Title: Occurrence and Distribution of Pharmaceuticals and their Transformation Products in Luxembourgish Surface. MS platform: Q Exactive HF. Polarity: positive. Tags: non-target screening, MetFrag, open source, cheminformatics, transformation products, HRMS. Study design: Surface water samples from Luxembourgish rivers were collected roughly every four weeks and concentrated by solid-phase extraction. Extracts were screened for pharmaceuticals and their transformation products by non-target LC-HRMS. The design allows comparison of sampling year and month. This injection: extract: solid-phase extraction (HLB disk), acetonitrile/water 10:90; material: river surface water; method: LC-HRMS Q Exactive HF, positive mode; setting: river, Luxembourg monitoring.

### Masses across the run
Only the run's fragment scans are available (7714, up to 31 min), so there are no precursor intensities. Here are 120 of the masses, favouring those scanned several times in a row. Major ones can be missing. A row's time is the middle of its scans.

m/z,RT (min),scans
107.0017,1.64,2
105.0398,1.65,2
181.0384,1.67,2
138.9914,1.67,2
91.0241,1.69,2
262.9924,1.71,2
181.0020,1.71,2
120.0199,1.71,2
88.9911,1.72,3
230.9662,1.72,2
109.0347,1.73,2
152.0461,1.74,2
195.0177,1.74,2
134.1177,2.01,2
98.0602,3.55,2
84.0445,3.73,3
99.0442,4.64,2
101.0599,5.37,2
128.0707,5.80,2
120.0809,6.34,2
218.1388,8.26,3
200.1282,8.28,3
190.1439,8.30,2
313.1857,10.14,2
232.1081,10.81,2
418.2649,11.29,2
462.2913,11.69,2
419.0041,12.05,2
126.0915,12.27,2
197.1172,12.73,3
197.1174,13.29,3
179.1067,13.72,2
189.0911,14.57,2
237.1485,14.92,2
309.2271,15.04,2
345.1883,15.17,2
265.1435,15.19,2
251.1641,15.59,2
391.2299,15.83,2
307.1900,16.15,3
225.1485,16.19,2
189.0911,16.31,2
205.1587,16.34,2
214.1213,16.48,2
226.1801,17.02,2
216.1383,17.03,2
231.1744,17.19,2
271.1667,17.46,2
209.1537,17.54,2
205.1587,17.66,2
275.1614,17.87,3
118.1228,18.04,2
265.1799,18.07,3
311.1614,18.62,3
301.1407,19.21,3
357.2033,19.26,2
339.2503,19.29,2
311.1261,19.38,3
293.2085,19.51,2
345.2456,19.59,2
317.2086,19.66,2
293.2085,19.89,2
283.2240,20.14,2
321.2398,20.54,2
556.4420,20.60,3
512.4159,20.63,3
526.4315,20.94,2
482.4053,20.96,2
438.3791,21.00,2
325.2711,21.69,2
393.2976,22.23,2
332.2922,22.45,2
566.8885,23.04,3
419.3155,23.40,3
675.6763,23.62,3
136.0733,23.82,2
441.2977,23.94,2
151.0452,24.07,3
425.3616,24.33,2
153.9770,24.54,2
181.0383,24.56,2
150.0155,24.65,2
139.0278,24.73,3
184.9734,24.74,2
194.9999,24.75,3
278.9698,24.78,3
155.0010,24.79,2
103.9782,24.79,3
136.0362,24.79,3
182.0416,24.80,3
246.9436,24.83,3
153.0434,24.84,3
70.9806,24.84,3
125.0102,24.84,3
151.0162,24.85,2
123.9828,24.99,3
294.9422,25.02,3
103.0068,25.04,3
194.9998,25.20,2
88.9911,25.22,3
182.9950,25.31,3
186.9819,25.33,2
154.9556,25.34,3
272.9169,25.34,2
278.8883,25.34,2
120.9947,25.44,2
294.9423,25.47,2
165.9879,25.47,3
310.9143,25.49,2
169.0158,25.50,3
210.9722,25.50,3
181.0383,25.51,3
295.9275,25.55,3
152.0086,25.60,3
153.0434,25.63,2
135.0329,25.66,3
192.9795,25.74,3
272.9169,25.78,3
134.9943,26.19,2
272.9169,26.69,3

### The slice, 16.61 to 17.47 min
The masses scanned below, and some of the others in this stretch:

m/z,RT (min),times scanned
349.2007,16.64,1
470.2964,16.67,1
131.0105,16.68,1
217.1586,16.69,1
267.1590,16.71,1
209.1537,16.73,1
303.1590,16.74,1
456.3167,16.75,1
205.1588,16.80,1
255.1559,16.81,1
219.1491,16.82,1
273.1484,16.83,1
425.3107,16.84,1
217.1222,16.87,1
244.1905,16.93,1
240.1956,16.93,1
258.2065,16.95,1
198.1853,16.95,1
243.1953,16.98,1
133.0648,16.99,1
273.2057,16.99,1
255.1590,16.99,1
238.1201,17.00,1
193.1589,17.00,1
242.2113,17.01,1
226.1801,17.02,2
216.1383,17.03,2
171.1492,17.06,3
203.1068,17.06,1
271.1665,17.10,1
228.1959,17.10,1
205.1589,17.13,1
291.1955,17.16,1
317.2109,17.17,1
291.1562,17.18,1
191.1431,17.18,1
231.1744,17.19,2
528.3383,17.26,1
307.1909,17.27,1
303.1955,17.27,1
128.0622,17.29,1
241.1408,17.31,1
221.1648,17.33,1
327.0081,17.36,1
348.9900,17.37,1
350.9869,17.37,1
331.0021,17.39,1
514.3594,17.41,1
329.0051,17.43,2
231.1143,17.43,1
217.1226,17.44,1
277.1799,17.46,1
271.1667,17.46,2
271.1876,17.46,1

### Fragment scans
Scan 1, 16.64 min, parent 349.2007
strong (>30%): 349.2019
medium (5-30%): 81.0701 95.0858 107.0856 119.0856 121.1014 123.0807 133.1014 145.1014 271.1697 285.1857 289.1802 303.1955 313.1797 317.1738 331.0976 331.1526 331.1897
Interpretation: The ion is C20H29O5+.
Peak assignments:
81.0701: C6H9+
95.0858: C7H11+
107.0856: C8H11+
119.0856: C9H11+
121.1014: C9H13+
123.0807: C8H11O+
133.1014: C10H13+
145.1014: C11H13+
271.1697: C18H23O2+
285.1857: C19H25O2+
289.1802: C18H25O3+
303.1955: C19H27O3+
313.1797: C20H25O3+
331.1897: C20H27O4+
349.2019: C20H29O5+ (precursor)

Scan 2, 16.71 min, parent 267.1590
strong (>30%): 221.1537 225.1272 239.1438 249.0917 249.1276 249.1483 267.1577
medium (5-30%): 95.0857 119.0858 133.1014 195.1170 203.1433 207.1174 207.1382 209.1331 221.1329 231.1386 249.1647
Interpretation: The ion is C15H23O4+.
Peak assignments:
95.0857: C7H11+
119.0858: C9H11+
133.1014: C10H13+
195.1170: C15H15+
203.1433: C14H19O+
207.1382: C13H19O2+
221.1537: C14H21O2+
231.1386: C15H19O2+
249.1483: C15H21O3+
267.1577: C15H23O4+ (precursor)

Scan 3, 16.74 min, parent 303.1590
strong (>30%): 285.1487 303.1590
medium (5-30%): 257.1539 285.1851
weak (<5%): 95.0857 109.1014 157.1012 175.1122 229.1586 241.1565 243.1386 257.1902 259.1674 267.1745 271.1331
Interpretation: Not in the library, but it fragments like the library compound (C=C(C)C1(O)OC2CC3(C)OC(=CC3=O)C(C)=CC3OC(=O)C1(C)C32) offset by -43.9898 = -CO2. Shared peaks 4, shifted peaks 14. Likely C18H22O4, observed as [M+H]+. The link is tentative.
Peak assignments:
243.1386: C16H19O2+
257.1539: C17H21O2+
271.1331: C17H19O3+
285.1487: C18H21O3+
303.1590: C18H23O4+ (precursor)

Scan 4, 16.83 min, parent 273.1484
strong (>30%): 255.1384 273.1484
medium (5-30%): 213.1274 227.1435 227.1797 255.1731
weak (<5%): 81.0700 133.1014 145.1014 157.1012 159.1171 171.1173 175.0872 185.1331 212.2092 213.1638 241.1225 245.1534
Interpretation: The ion is C17H21O3+.
Peak assignments:
157.1012: C12H13+
213.1274: C15H17O+
227.1435: C16H19O+
255.1384: C17H19O2+
273.1484: C17H21O3+ (precursor)

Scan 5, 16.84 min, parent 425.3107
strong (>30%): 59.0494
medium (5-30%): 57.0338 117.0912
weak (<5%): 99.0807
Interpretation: Level 2: PPG (7) | C21H44O8 | [M+H]+ | OC(C)COC(C)COC(C)COC(C)COC(C)COC(C)COC(C)CO. Class: Organic oxygen compounds / Organooxygen compounds.
Peak assignments:
57.0338: C3H5O+
59.0494: C3H7O+
99.0807: C6H11O+
117.0912: C6H13O2+

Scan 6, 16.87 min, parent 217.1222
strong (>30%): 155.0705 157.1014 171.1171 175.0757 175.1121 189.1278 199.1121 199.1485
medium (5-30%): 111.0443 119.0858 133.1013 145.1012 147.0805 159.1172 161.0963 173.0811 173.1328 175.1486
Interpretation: The ion is C14H17O2+.
Peak assignments:
111.0443: C6H7O2+
119.0858: C9H11+
133.1013: C10H13+
145.1012: C11H13+
147.0805: C10H11O+
157.1014: C12H13+
159.1172: C12H15+
161.0963: C11H13O+
171.1171: C13H15+
173.1328: C13H17+
175.0757: C11H11O2+
175.1121: C12H15O+
189.1278: C13H17O+
199.1121: C14H15O+

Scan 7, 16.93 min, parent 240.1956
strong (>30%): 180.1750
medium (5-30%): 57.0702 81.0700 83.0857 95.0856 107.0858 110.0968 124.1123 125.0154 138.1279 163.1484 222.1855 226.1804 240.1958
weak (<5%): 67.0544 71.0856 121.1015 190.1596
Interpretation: The ion is C14H26NO2+.
Peak assignments:
57.0702: C4H9+
67.0544: C5H7+
71.0856: C5H11+
81.0700: C6H9+
83.0857: C6H11+
95.0856: C7H11+
107.0858: C8H11+
110.0968: C7H12N+
121.1015: C9H13+
124.1123: C8H14N+
138.1279: C9H16N+
163.1484: C12H19+
180.1750: C12H22N+
190.1596: C13H20N+
222.1855: C14H24NO+
226.1804: C13H24NO2+
240.1958: C14H26NO2+ (precursor)

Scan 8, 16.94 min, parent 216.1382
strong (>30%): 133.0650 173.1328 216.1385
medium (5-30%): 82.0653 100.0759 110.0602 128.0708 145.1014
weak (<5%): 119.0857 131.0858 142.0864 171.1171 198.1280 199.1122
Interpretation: Ion C14H18NO+, likely [M+H]+ of C14H17NO; structure open.
Peak assignments:
82.0653: C5H8N+
100.0759: C5H10NO+
110.0602: C6H8NO+
133.0650: C9H9O+
145.1014: C11H13+
171.1171: C13H15+
173.1328: C13H17+
198.1280: C14H16N+
199.1122: C14H15O+
216.1385: C14H18NO+ (precursor)

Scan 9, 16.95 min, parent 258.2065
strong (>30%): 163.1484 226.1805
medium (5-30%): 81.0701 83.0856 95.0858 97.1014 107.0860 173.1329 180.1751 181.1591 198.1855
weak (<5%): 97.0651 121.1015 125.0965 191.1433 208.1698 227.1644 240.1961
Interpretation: Ion C14H28NO3+, likely [M+H]+ of C14H27NO3; structure open. Class: Fatty Acyls.
Peak assignments:
81.0701: C6H9+
83.0856: C6H11+
95.0858: C7H11+
97.1014: C7H13+
107.0860: C8H11+
121.1015: C9H13+
163.1484: C12H19+
173.1329: C13H17+
180.1751: C12H22N+
181.1591: C12H21O+
191.1433: C13H19O+
198.1855: C12H24NO+
226.1805: C13H24NO2+
Structure candidates for C14H27NO3 [M+H]+, most likely first:
COC(=O)CCCCCCCCCCCC(N)=O (in silico): 9%
14-amino-14-oxotetradecanoic acid, NC(=O)CCCCCCCCCCCCC(=O)O (in silico): 3%
not listed: 88%

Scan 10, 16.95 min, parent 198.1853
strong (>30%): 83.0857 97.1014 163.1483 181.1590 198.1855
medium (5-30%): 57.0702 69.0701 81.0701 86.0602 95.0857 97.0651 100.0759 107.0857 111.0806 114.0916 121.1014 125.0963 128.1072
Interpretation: The ion is C12H24NO+.
Peak assignments:
57.0702: C4H9+
69.0701: C5H9+
81.0701: C6H9+
83.0857: C6H11+
86.0602: C4H8NO+
95.0857: C7H11+
97.0651: C6H9O+
97.1014: C7H13+
100.0759: C5H10NO+
107.0857: C8H11+
111.0806: C7H11O+
114.0916: C6H12NO+
121.1014: C9H13+
125.0963: C8H13O+
128.1072: C7H14NO+
163.1483: C12H19+
181.1590: C12H21O+
198.1855: C12H24NO+ (precursor)

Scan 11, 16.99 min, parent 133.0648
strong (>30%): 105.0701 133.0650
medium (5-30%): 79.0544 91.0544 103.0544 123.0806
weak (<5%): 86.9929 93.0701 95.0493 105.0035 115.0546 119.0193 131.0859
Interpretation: The ion is C9H9O+. Class: Benzene and substituted derivatives.
Peak assignments:
79.0544: C6H7+
91.0544: C7H7+
95.0493: C6H7O+
103.0544: C8H7+
105.0701: C8H9+
133.0650: C9H9O+ (precursor)

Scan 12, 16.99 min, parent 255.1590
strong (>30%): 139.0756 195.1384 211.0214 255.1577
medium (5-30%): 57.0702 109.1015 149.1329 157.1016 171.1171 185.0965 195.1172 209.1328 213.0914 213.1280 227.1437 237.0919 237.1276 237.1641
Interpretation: The ion is C14H23O4+.
Peak assignments:
57.0702: C4H9+
109.1015: C8H13+
139.0756: C8H11O2+
149.1329: C11H17+
157.1016: C12H13+
171.1171: C13H15+
185.0965: C13H13O+
195.1384: C12H19O2+
255.1577: C14H23O4+ (precursor)

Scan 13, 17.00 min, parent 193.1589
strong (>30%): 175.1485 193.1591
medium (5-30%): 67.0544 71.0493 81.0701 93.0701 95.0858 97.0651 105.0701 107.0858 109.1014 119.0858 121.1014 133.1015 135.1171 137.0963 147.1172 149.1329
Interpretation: The ion is C13H21O+.
Peak assignments:
67.0544: C5H7+
71.0493: C4H7O+
81.0701: C6H9+
93.0701: C7H9+
95.0858: C7H11+
97.0651: C6H9O+
105.0701: C8H9+
107.0858: C8H11+
109.1014: C8H13+
119.0858: C9H11+
121.1014: C9H13+
133.1015: C10H13+
135.1171: C10H15+
137.0963: C9H13O+
147.1172: C11H15+
149.1329: C11H17+
175.1485: C13H19+
193.1591: C13H21O+ (precursor)

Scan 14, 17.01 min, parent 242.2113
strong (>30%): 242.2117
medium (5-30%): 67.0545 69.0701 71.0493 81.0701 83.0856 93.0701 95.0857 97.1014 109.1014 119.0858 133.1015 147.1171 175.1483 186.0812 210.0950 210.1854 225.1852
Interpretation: The ion is C14H28NO2+.
Peak assignments:
67.0545: C5H7+
69.0701: C5H9+
71.0493: C4H7O+
81.0701: C6H9+
83.0856: C6H11+
93.0701: C7H9+
95.0857: C7H11+
97.1014: C7H13+
109.1014: C8H13+
119.0858: C9H11+
133.1015: C10H13+
147.1171: C11H15+
175.1483: C13H19+
210.1854: C13H24NO+
225.1852: C14H25O2+
242.2117: C14H28NO2+ (precursor)

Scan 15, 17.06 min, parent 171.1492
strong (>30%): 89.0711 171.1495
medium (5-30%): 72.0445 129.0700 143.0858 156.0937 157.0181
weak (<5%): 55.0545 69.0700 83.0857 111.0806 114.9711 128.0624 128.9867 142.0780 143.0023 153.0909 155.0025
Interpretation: Ion C9H19N2O+, likely [M+H]+ of C9H18N2O; structure open.
Peak assignments:
72.0445: C3H6NO+
83.0857: C6H11+
89.0711: C3H9N2O+
171.1495: C9H19N2O+ (precursor)
Structure candidates for C9H18N2O [M+H]+, most likely first:
3-Cyclohexyl-1,1-dimethylurea, CN(C)C(=O)NC1CCCCC1: 31%
not listed: 69%

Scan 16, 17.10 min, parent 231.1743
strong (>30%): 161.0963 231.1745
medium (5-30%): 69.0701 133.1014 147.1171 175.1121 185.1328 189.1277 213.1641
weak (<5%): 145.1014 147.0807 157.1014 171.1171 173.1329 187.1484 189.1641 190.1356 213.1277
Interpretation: The ion is C16H23O+.
Peak assignments:
69.0701: C5H9+
133.1014: C10H13+
147.1171: C11H15+
157.1014: C12H13+
161.0963: C11H13O+
171.1171: C13H15+
173.1329: C13H17+
175.1121: C12H15O+
185.1328: C14H17+
189.1277: C13H17O+
213.1641: C16H21+
231.1745: C16H23O+ (precursor)

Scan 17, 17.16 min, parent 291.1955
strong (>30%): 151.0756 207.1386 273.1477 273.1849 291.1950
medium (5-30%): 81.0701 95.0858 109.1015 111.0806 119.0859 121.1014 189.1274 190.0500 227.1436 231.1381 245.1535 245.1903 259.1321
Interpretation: The ion is C18H27O3+.
Peak assignments:
81.0701: C6H9+
95.0858: C7H11+
109.1015: C8H13+
111.0806: C7H11O+
119.0859: C9H11+
121.1014: C9H13+
151.0756: C9H11O2+
189.1274: C13H17O+
207.1386: C13H19O2+
227.1436: C16H19O+
231.1381: C15H19O2+
245.1535: C16H21O2+
245.1903: C17H25O+
273.1849: C18H25O2+
291.1950: C18H27O3+ (precursor)

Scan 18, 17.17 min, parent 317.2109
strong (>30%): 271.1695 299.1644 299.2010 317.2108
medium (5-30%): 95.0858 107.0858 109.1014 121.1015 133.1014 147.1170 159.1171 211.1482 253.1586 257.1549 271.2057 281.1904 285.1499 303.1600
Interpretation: The ion is C20H29O3+.
Peak assignments:
95.0858: C7H11+
107.0858: C8H11+
109.1014: C8H13+
121.1015: C9H13+
133.1014: C10H13+
147.1170: C11H15+
159.1171: C12H15+
211.1482: C16H19+
253.1586: C18H21O+
257.1549: C17H21O2+
271.1695: C18H23O2+
271.2057: C19H27O+
281.1904: C20H25O+
299.2010: C20H27O2+
317.2108: C20H29O3+ (precursor)
Structure candidates for C20H28O3 [M+H]+, most likely first:
CC1=CCCC2(C)OC2CCC(C)=CC2OC(=O)C(C)=C2CC1: 22%
CC1=CC2OC(=O)C(C)=C2CCC2(C)CCC=C(C)C(CC1)O2: 3%
not listed: 75%

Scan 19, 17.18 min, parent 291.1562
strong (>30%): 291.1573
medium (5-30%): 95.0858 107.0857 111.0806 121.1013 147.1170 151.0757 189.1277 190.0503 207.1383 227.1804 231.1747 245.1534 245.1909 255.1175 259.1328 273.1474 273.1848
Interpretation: Ion C15H24NaO4+, likely [M+Na]+ of C15H24O4; structure open.
Peak assignments:
95.0858: C7H11+
107.0857: C8H11+
111.0806: C7H11O+
121.1013: C9H13+
147.1170: C11H15+
151.0757: C9H11O2+
189.1277: C13H17O+
207.1383: C13H19O2+
273.1474: C15H22NaO3+
291.1573: C15H24NaO4+ (precursor)

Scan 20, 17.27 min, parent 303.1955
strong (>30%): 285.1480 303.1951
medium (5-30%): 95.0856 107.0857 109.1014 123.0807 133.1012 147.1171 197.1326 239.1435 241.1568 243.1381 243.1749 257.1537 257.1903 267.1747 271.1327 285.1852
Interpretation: The ion is C19H27O3+.

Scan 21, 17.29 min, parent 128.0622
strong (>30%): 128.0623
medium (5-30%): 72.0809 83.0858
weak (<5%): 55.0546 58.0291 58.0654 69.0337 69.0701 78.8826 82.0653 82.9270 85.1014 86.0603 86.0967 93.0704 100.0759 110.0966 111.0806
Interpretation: Formula: undetermined. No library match.

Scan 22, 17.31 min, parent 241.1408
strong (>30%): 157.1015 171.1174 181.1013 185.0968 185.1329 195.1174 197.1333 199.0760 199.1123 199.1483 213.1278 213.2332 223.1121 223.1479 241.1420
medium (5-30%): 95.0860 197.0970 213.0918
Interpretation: Formula: undetermined. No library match.

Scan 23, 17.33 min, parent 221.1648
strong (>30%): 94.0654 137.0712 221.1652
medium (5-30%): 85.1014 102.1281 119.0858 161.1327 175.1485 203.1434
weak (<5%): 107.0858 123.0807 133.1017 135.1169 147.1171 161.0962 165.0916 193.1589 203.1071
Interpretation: Ion C13H21N2O+, likely [M+H]+ of C13H20N2O; structure open. Class: Benzene and substituted derivatives.
Peak assignments:
85.1014: C6H13+
94.0654: C6H8N+
102.1281: C6H16N+
119.0858: C9H11+
133.1017: C10H13+
137.0712: C7H9N2O+
161.1327: C12H17+
221.1652: C13H21N2O+ (precursor)

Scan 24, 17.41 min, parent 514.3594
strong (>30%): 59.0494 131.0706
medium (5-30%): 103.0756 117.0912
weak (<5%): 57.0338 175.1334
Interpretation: Ion C24H52NO10+, likely [M+NH4]+ of C24H48O10; structure open.
Peak assignments:
59.0494: C3H7O+
103.0756: C5H11O2+
117.0912: C6H13O2+
131.0706: C6H11O3+
Structure candidates for C24H48O10 [M+NH4]+, most likely first:
CC(O)COC(C)COC(C)COC(C)COC(C)COC(C)COC(C)COC(C)C(=O)O (in silico): 16%
CC(O)COC(C)COC(C)COC(C)C(=O)OC(C)COC(C)COC(C)COC(C)CO: 8%
CC(O)COC(C)COC(C)COC(C)COC(C)COC(C)COC(C)COCCC(=O)O: 4%
not listed: 72%

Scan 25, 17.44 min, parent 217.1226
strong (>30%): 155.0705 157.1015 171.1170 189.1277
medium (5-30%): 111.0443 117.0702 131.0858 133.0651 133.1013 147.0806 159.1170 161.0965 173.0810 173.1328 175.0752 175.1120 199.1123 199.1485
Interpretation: The ion is C14H17O2+.
Peak assignments:
111.0443: C6H7O2+
117.0702: C9H9+
131.0858: C10H11+
133.0651: C9H9O+
133.1013: C10H13+
147.0806: C10H11O+
157.1015: C12H13+
159.1170: C12H15+
161.0965: C11H13O+
171.1170: C13H15+
173.1328: C13H17+
175.0752: C11H11O2+
175.1120: C12H15O+
189.1277: C13H17O+
199.1123: C14H15O+

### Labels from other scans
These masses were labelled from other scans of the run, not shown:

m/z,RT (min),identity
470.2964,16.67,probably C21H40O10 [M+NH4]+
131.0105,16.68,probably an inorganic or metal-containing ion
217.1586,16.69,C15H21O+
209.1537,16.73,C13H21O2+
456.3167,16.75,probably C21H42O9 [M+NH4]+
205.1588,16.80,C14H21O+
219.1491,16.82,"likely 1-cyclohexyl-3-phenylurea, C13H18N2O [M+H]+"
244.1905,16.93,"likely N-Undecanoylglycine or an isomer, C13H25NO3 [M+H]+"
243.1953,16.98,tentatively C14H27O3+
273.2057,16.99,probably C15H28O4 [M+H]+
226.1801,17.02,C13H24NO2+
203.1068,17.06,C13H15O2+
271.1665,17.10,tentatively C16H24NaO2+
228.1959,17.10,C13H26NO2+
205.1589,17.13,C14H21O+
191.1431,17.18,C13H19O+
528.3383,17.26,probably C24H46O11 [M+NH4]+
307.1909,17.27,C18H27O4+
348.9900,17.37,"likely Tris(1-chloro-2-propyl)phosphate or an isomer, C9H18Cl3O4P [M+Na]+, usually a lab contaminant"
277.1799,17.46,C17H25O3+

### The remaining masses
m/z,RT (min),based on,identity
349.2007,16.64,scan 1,C20H29O5+
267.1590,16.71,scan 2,C15H23O4+
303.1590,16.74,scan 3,probably C18H22O4 [M+H]+
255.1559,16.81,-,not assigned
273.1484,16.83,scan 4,C17H21O3+
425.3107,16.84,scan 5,"putatively PPG (7), C21H44O8 [M+H]+, usually a lab contaminant"
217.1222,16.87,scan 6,C14H17O2+
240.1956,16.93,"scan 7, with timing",probably [M+H-H2O]+ of the molecule that gives 258.2065 (C14H27NO3)
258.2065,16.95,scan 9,probably C14H27NO3 [M+H]+
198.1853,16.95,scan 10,C12H24NO+
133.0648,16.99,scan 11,C9H9O+
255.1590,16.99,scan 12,C14H23O4+
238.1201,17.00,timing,probably [M+Na]+ of the molecule that gives 216.1383 (C14H17NO)
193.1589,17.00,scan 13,C13H21O+
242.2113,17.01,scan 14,C14H28NO2+
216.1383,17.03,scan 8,probably C14H17NO [M+H]+
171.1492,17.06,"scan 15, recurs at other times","probably C9H18N2O [M+H]+ (perhaps background, or a peak's tail)"
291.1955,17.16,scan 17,C18H27O3+
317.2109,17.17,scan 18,C20H29O3+
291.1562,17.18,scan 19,probably C15H24O4 [M+Na]+
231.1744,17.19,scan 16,C16H23O+
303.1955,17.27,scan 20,probably C19H27O3+
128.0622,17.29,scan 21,not assigned
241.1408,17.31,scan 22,not assigned
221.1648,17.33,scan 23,probably C13H20N2O [M+H]+
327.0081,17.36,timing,"probably [M+H]+ of the molecule that gives 348.9900 (likely Tris(1-chloro-2-propyl)phosphate or an isomer), usually a lab contaminant"
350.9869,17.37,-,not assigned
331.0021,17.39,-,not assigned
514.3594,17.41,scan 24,probably C24H48O10 [M+NH4]+
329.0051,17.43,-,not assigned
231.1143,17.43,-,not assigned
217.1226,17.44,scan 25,C14H17O2+
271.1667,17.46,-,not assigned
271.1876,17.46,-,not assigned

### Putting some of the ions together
- At 16.95 min, 2 masses probably come from one molecule, C14H27NO3: 258.2065 [M+H]+ and 240.1956 [M+H-H2O]+.
- At 17.03 min, 2 masses probably come from one molecule, C14H17NO: 216.1383 [M+H]+ and 238.1201 [M+Na]+.
- At 17.37 min, 2 masses probably come from one molecule, likely Tris(1-chloro-2-propyl)phosphate or an isomer (C9H18Cl3O4P), usually a lab contaminant: 348.9900 [M+Na]+ and 327.0081 [M+H]+.